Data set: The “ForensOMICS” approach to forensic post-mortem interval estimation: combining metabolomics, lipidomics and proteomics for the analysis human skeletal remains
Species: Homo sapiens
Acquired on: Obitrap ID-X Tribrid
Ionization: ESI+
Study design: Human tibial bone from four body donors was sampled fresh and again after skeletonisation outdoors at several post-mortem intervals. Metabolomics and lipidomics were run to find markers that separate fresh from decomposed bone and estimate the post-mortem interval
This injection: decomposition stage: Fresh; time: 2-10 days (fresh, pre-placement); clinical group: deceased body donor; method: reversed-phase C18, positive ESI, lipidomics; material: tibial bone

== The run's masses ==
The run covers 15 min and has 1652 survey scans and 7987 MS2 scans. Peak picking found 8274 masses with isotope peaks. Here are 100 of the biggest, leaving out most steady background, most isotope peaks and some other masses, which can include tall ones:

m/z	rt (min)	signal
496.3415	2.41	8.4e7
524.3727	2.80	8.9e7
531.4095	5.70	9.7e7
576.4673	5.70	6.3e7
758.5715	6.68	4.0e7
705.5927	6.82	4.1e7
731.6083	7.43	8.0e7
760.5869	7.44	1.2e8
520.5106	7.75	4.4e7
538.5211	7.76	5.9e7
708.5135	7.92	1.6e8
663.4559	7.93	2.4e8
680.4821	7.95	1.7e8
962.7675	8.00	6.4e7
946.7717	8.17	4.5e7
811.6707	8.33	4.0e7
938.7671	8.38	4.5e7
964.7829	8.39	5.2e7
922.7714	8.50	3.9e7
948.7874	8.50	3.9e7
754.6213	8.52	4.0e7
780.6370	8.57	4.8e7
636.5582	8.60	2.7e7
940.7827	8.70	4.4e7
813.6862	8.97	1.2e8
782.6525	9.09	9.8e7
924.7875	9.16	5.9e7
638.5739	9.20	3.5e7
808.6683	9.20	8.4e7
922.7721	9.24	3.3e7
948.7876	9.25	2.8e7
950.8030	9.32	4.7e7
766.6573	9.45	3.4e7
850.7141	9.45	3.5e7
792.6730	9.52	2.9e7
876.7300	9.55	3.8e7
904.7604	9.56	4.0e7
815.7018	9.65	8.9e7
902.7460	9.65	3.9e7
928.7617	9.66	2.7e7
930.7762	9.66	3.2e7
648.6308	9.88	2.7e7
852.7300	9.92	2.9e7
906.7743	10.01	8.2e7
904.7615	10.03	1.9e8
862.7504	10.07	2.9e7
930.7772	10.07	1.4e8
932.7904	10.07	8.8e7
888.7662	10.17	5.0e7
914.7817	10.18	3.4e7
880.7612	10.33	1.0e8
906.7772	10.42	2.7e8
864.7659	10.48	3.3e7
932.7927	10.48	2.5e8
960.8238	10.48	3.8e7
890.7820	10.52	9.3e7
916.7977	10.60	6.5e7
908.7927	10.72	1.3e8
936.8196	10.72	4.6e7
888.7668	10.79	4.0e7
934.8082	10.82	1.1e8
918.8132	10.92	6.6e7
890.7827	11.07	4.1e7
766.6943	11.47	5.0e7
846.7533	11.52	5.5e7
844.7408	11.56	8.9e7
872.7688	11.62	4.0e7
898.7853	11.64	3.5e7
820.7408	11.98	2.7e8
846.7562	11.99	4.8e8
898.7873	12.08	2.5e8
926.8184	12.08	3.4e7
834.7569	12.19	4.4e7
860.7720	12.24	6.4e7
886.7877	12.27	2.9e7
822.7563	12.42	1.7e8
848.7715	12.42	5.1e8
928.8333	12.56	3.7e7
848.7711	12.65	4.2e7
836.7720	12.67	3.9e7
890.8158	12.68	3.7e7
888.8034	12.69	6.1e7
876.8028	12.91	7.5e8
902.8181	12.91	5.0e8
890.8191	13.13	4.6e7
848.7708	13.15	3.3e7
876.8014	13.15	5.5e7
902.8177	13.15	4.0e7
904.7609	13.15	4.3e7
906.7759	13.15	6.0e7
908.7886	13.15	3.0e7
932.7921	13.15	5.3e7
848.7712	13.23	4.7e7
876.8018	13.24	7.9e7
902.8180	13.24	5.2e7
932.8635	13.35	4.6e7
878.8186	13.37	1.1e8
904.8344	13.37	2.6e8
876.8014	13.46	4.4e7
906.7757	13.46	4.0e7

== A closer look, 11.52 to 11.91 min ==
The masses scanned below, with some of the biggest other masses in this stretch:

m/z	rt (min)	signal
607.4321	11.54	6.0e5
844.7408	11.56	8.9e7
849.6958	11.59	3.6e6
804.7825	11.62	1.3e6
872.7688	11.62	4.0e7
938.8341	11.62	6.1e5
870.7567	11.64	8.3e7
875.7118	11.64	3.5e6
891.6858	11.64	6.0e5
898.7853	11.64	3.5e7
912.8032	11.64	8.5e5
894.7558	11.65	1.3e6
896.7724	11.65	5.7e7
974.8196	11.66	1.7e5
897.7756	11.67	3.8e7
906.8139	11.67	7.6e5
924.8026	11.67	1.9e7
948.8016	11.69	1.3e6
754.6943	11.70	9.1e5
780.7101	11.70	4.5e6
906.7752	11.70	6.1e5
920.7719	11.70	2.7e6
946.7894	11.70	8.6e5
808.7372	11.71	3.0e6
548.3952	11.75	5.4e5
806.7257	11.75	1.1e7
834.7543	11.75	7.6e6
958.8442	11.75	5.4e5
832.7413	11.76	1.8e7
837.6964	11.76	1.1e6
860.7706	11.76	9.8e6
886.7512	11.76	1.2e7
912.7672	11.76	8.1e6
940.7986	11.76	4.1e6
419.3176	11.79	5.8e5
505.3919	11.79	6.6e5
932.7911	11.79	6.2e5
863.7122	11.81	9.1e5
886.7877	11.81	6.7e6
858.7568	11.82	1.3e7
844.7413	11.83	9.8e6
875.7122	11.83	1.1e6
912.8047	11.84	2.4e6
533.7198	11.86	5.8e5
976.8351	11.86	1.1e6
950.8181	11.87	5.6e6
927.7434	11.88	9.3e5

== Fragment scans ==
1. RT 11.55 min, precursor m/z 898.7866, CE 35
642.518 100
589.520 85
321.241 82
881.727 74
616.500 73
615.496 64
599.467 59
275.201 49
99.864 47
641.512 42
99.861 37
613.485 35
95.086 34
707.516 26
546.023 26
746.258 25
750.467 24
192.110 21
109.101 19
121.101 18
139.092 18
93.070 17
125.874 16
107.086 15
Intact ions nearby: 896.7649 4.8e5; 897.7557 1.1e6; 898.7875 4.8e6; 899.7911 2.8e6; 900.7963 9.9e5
Ion formula probably C57H104NO6+.

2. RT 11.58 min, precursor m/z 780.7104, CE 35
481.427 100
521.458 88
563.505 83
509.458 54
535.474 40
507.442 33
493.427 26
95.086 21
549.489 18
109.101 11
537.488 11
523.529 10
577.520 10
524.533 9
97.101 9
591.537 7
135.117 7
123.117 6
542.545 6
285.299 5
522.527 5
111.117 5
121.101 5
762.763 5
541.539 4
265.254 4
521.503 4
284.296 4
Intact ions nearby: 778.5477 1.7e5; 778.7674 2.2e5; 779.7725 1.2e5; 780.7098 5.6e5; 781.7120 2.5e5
[M+NH4]+ of TG 45:1, C48H90O6 (rule-based lipid annotation).

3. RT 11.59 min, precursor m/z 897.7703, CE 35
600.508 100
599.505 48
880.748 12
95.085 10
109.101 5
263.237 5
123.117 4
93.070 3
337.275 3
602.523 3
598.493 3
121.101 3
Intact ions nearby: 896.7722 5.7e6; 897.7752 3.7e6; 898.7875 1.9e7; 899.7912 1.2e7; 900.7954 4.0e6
Formula only (level 4): C56H97NO6, [M+NH4]+.

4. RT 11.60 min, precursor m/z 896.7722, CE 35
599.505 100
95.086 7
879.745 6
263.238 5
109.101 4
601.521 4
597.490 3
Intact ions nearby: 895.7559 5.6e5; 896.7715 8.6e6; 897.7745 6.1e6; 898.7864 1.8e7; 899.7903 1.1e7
Lipid: TG 54:6 (C57H98O6, [M+NH4]+). Sum composition; the individual chains are not resolved.

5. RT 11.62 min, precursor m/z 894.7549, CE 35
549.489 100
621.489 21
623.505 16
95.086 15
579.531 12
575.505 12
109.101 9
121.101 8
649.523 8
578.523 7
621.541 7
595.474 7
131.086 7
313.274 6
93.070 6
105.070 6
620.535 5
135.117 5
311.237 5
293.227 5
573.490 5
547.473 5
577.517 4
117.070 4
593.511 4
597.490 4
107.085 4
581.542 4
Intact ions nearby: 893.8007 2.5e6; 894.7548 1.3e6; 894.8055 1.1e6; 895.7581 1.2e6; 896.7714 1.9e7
Ion C57H100NO6+, likely [M+NH4]+ of C57H96O6; structure open. Likely class: Glycerolipids.

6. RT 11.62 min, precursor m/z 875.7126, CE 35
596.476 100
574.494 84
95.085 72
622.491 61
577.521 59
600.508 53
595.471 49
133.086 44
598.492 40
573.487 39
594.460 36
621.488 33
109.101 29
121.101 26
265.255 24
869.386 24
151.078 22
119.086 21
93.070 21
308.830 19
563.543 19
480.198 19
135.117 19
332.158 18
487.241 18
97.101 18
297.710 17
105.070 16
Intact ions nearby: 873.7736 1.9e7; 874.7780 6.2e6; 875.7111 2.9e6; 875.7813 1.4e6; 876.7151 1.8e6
Ion formula probably C55H96NaO6+.

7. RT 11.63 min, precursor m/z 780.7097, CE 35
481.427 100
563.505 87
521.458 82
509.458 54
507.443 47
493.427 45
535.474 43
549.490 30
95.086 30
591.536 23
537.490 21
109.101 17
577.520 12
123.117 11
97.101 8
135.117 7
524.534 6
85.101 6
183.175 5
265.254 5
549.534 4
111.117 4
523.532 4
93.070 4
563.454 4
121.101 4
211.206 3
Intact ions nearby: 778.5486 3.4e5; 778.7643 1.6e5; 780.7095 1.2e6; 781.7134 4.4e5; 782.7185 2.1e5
triacylglycerol; TG 45:1; C48H90O6; [M+NH4]+. Sum composition; the individual chains are not resolved.

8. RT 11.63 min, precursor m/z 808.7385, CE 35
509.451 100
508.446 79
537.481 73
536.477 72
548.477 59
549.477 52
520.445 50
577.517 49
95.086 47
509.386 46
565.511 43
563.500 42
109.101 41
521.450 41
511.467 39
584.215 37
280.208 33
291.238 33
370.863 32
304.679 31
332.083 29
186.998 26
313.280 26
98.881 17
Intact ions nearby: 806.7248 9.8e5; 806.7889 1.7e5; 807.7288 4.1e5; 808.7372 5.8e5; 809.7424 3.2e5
The ion is C50H98NO6+.

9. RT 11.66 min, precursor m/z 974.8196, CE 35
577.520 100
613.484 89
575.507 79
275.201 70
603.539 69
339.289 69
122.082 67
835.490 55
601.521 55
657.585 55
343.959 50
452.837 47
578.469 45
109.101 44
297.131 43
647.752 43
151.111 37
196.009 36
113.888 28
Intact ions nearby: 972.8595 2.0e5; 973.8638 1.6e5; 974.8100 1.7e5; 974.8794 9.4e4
The ion is C63H108NO6+.

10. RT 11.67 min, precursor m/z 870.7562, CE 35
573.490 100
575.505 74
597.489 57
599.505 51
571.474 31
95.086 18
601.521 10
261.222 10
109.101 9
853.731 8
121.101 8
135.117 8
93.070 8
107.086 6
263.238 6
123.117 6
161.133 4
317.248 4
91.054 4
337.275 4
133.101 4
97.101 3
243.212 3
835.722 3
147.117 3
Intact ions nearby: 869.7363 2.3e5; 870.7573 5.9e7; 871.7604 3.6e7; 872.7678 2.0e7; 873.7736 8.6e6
Appears at about the same time as scan 6, and the two masses fit one molecule, C55H96O6, as [M+Na]+ there and [M+NH4]+ here. [M+NH4]+ of TG 52:5, C55H96O6 (rule-based lipid annotation).

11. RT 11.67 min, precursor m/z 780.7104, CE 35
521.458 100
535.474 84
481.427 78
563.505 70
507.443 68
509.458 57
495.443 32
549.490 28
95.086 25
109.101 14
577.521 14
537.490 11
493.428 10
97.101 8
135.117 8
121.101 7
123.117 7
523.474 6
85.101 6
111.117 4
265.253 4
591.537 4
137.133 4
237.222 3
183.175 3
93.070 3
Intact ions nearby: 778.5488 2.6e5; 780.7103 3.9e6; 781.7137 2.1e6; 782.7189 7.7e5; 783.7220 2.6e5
triacylglycerol; TG 45:1; C48H90O6; [M+NH4]+. Sum composition; the individual chains are not resolved.

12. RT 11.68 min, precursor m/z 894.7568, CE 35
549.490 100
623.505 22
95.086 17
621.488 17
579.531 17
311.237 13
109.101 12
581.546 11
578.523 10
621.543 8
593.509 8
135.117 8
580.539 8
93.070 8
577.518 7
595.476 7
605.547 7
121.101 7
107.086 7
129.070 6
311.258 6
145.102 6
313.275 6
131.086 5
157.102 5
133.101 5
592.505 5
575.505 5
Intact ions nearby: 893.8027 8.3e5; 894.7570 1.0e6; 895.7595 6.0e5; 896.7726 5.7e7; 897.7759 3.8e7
Ion C57H100NO6+, likely [M+NH4]+ of C57H96O6; structure open. Likely class: Glycerolipids.

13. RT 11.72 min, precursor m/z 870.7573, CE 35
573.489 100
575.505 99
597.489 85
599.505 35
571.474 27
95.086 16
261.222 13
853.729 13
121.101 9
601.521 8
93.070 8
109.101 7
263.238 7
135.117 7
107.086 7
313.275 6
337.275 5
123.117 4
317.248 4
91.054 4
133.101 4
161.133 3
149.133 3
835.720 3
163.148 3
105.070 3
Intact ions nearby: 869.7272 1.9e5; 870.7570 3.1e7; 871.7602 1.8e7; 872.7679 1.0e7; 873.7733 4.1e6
Elutes with scan 6, and the two masses fit one molecule, C55H96O6, as [M+Na]+ there and [M+NH4]+ here. triacylglycerol; TG 52:5; C55H96O6; [M+NH4]+.

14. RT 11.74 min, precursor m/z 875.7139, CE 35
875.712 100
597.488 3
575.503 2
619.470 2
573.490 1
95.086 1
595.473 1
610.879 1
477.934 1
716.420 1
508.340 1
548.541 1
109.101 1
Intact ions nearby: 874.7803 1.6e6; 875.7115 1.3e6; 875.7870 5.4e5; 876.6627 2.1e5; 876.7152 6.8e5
Appears at about the same time as scan 10, and the two masses fit one molecule, C55H96O6, as [M+NH4]+ there and [M+Na]+ here. That would make the ion C55H96NaO6+.

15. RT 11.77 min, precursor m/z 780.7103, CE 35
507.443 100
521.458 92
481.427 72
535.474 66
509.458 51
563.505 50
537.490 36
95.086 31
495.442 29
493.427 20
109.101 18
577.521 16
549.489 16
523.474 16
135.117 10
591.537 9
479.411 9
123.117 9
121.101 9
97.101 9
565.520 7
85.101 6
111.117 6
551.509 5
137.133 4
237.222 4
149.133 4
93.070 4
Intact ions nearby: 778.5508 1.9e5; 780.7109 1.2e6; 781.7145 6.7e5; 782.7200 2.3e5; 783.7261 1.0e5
triacylglycerol; TG 45:1; C48H90O6; [M+NH4]+.

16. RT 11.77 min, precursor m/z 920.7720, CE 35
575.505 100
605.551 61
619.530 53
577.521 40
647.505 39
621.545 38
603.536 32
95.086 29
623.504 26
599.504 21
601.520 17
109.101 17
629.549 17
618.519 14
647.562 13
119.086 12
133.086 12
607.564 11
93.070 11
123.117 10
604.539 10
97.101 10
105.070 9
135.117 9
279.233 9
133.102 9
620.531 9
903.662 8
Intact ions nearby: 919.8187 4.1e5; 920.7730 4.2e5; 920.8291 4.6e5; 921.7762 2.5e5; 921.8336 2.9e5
Ion C59H102NO6+, likely [M+NH4]+ of C59H98O6; structure open. Likely class: Glycerolipids.

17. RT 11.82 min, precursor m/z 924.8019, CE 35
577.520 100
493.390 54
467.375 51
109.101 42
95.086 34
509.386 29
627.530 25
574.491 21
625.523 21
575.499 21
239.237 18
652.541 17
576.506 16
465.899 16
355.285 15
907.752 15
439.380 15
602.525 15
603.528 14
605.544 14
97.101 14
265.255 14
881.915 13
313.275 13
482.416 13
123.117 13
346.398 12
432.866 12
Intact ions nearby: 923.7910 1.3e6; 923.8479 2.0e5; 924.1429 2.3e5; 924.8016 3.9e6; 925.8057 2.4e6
Ion C59H106NO6+, likely [M+NH4]+ of C59H102O6; structure open. Likely class: Glycerolipids.

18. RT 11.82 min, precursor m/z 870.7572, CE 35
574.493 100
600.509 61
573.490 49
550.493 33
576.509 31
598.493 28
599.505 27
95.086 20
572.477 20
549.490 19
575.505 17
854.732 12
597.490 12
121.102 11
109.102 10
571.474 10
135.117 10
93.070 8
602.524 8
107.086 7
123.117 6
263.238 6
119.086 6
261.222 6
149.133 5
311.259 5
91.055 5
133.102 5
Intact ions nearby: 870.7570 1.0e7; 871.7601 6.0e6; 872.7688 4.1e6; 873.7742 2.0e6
Comes out with scan 6, and together they fit one molecule, C55H96O6, as [M+Na]+ there and [M+NH4]+ here. Level 3: TG 52:5 | C55H96O6 | [M+NH4]+. Sum composition; the individual chains are not resolved.

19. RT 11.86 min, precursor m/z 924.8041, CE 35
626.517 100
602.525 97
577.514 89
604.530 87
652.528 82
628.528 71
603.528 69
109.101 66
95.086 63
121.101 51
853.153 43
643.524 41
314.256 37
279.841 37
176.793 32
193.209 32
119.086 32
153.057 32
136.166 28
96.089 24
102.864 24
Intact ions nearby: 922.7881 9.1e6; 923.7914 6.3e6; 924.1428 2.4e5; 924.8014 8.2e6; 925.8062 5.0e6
Ion formula probably C59H106NO6+. Likely class: Glycerolipids.

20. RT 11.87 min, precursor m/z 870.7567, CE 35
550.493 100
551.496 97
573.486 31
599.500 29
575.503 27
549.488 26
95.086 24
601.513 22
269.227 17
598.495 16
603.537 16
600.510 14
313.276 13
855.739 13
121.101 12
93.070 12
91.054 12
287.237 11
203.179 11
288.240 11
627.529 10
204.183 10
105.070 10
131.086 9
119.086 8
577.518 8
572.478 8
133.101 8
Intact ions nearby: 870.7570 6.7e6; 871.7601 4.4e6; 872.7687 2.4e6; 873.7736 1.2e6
This mass peaks at the same time as that of scan 6, and the two masses fit one molecule, C55H96O6, as [M+Na]+ there and [M+NH4]+ here. Level 3: TG 52:5 | C55H96O6 | [M+NH4]+. Sum composition; the individual chains are not resolved.

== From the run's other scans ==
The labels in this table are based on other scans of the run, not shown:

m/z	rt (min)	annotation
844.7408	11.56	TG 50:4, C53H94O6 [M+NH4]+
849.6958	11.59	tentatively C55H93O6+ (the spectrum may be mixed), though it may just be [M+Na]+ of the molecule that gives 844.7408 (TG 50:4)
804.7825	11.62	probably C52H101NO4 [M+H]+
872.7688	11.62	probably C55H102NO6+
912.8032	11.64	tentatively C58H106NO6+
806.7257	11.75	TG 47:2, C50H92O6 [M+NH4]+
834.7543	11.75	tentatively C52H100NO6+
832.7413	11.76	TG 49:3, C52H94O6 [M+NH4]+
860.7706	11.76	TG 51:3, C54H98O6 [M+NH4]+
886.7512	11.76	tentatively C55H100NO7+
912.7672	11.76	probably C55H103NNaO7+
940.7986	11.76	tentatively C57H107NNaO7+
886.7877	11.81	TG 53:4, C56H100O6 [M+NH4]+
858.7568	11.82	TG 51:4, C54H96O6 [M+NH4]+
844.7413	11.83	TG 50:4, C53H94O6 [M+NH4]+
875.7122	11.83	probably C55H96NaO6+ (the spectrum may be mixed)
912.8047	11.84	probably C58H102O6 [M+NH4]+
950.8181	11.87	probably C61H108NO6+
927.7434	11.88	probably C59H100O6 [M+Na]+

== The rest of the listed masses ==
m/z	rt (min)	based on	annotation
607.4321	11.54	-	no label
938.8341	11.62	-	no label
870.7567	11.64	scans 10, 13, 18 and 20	TG 52:5, C55H96O6 [M+NH4]+
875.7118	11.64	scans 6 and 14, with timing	probably [M+Na]+ of the molecule that gives 870.7567 (TG 52:5)
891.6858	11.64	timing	probably [M+K]+ of the molecule that gives 870.7567 (TG 52:5)
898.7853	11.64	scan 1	tentatively C57H104NO6+
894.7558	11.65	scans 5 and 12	probably C57H96O6 [M+NH4]+
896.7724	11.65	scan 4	TG 54:6, C57H98O6 [M+NH4]+
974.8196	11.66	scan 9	C63H108NO6+
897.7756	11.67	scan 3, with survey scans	probably an isotope peak of 896.7724, and not the ion that its scan alone suggests
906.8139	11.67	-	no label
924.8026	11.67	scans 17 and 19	probably C59H102O6 [M+NH4]+
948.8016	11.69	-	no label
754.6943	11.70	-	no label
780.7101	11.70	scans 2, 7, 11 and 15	TG 45:1, C48H90O6 [M+NH4]+
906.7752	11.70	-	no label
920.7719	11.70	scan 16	probably C59H98O6 [M+NH4]+
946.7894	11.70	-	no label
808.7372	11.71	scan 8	probably C50H98NO6+
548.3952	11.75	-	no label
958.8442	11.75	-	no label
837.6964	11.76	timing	probably [M+Na]+ of the molecule that gives 832.7413 (TG 49:3)
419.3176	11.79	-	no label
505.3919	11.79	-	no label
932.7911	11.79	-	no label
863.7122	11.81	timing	probably [M+Na]+ of the molecule that gives 858.7568 (TG 51:4)
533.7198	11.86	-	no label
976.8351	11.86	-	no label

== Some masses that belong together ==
- At 11.64 min, 3 masses probably come from one molecule, TG 52:5 (C55H96O6): 870.7567 [M+NH4]+, 875.7118 [M+Na]+ and 891.6858 [M+K]+.
- At 11.76 min, 2 masses probably come from one molecule, TG 49:3 (C52H94O6): 832.7413 [M+NH4]+ and 837.6964 [M+Na]+.
- At 11.82 min, 2 masses probably come from one molecule, TG 51:4 (C54H96O6): 858.7568 [M+NH4]+ and 863.7122 [M+Na]+.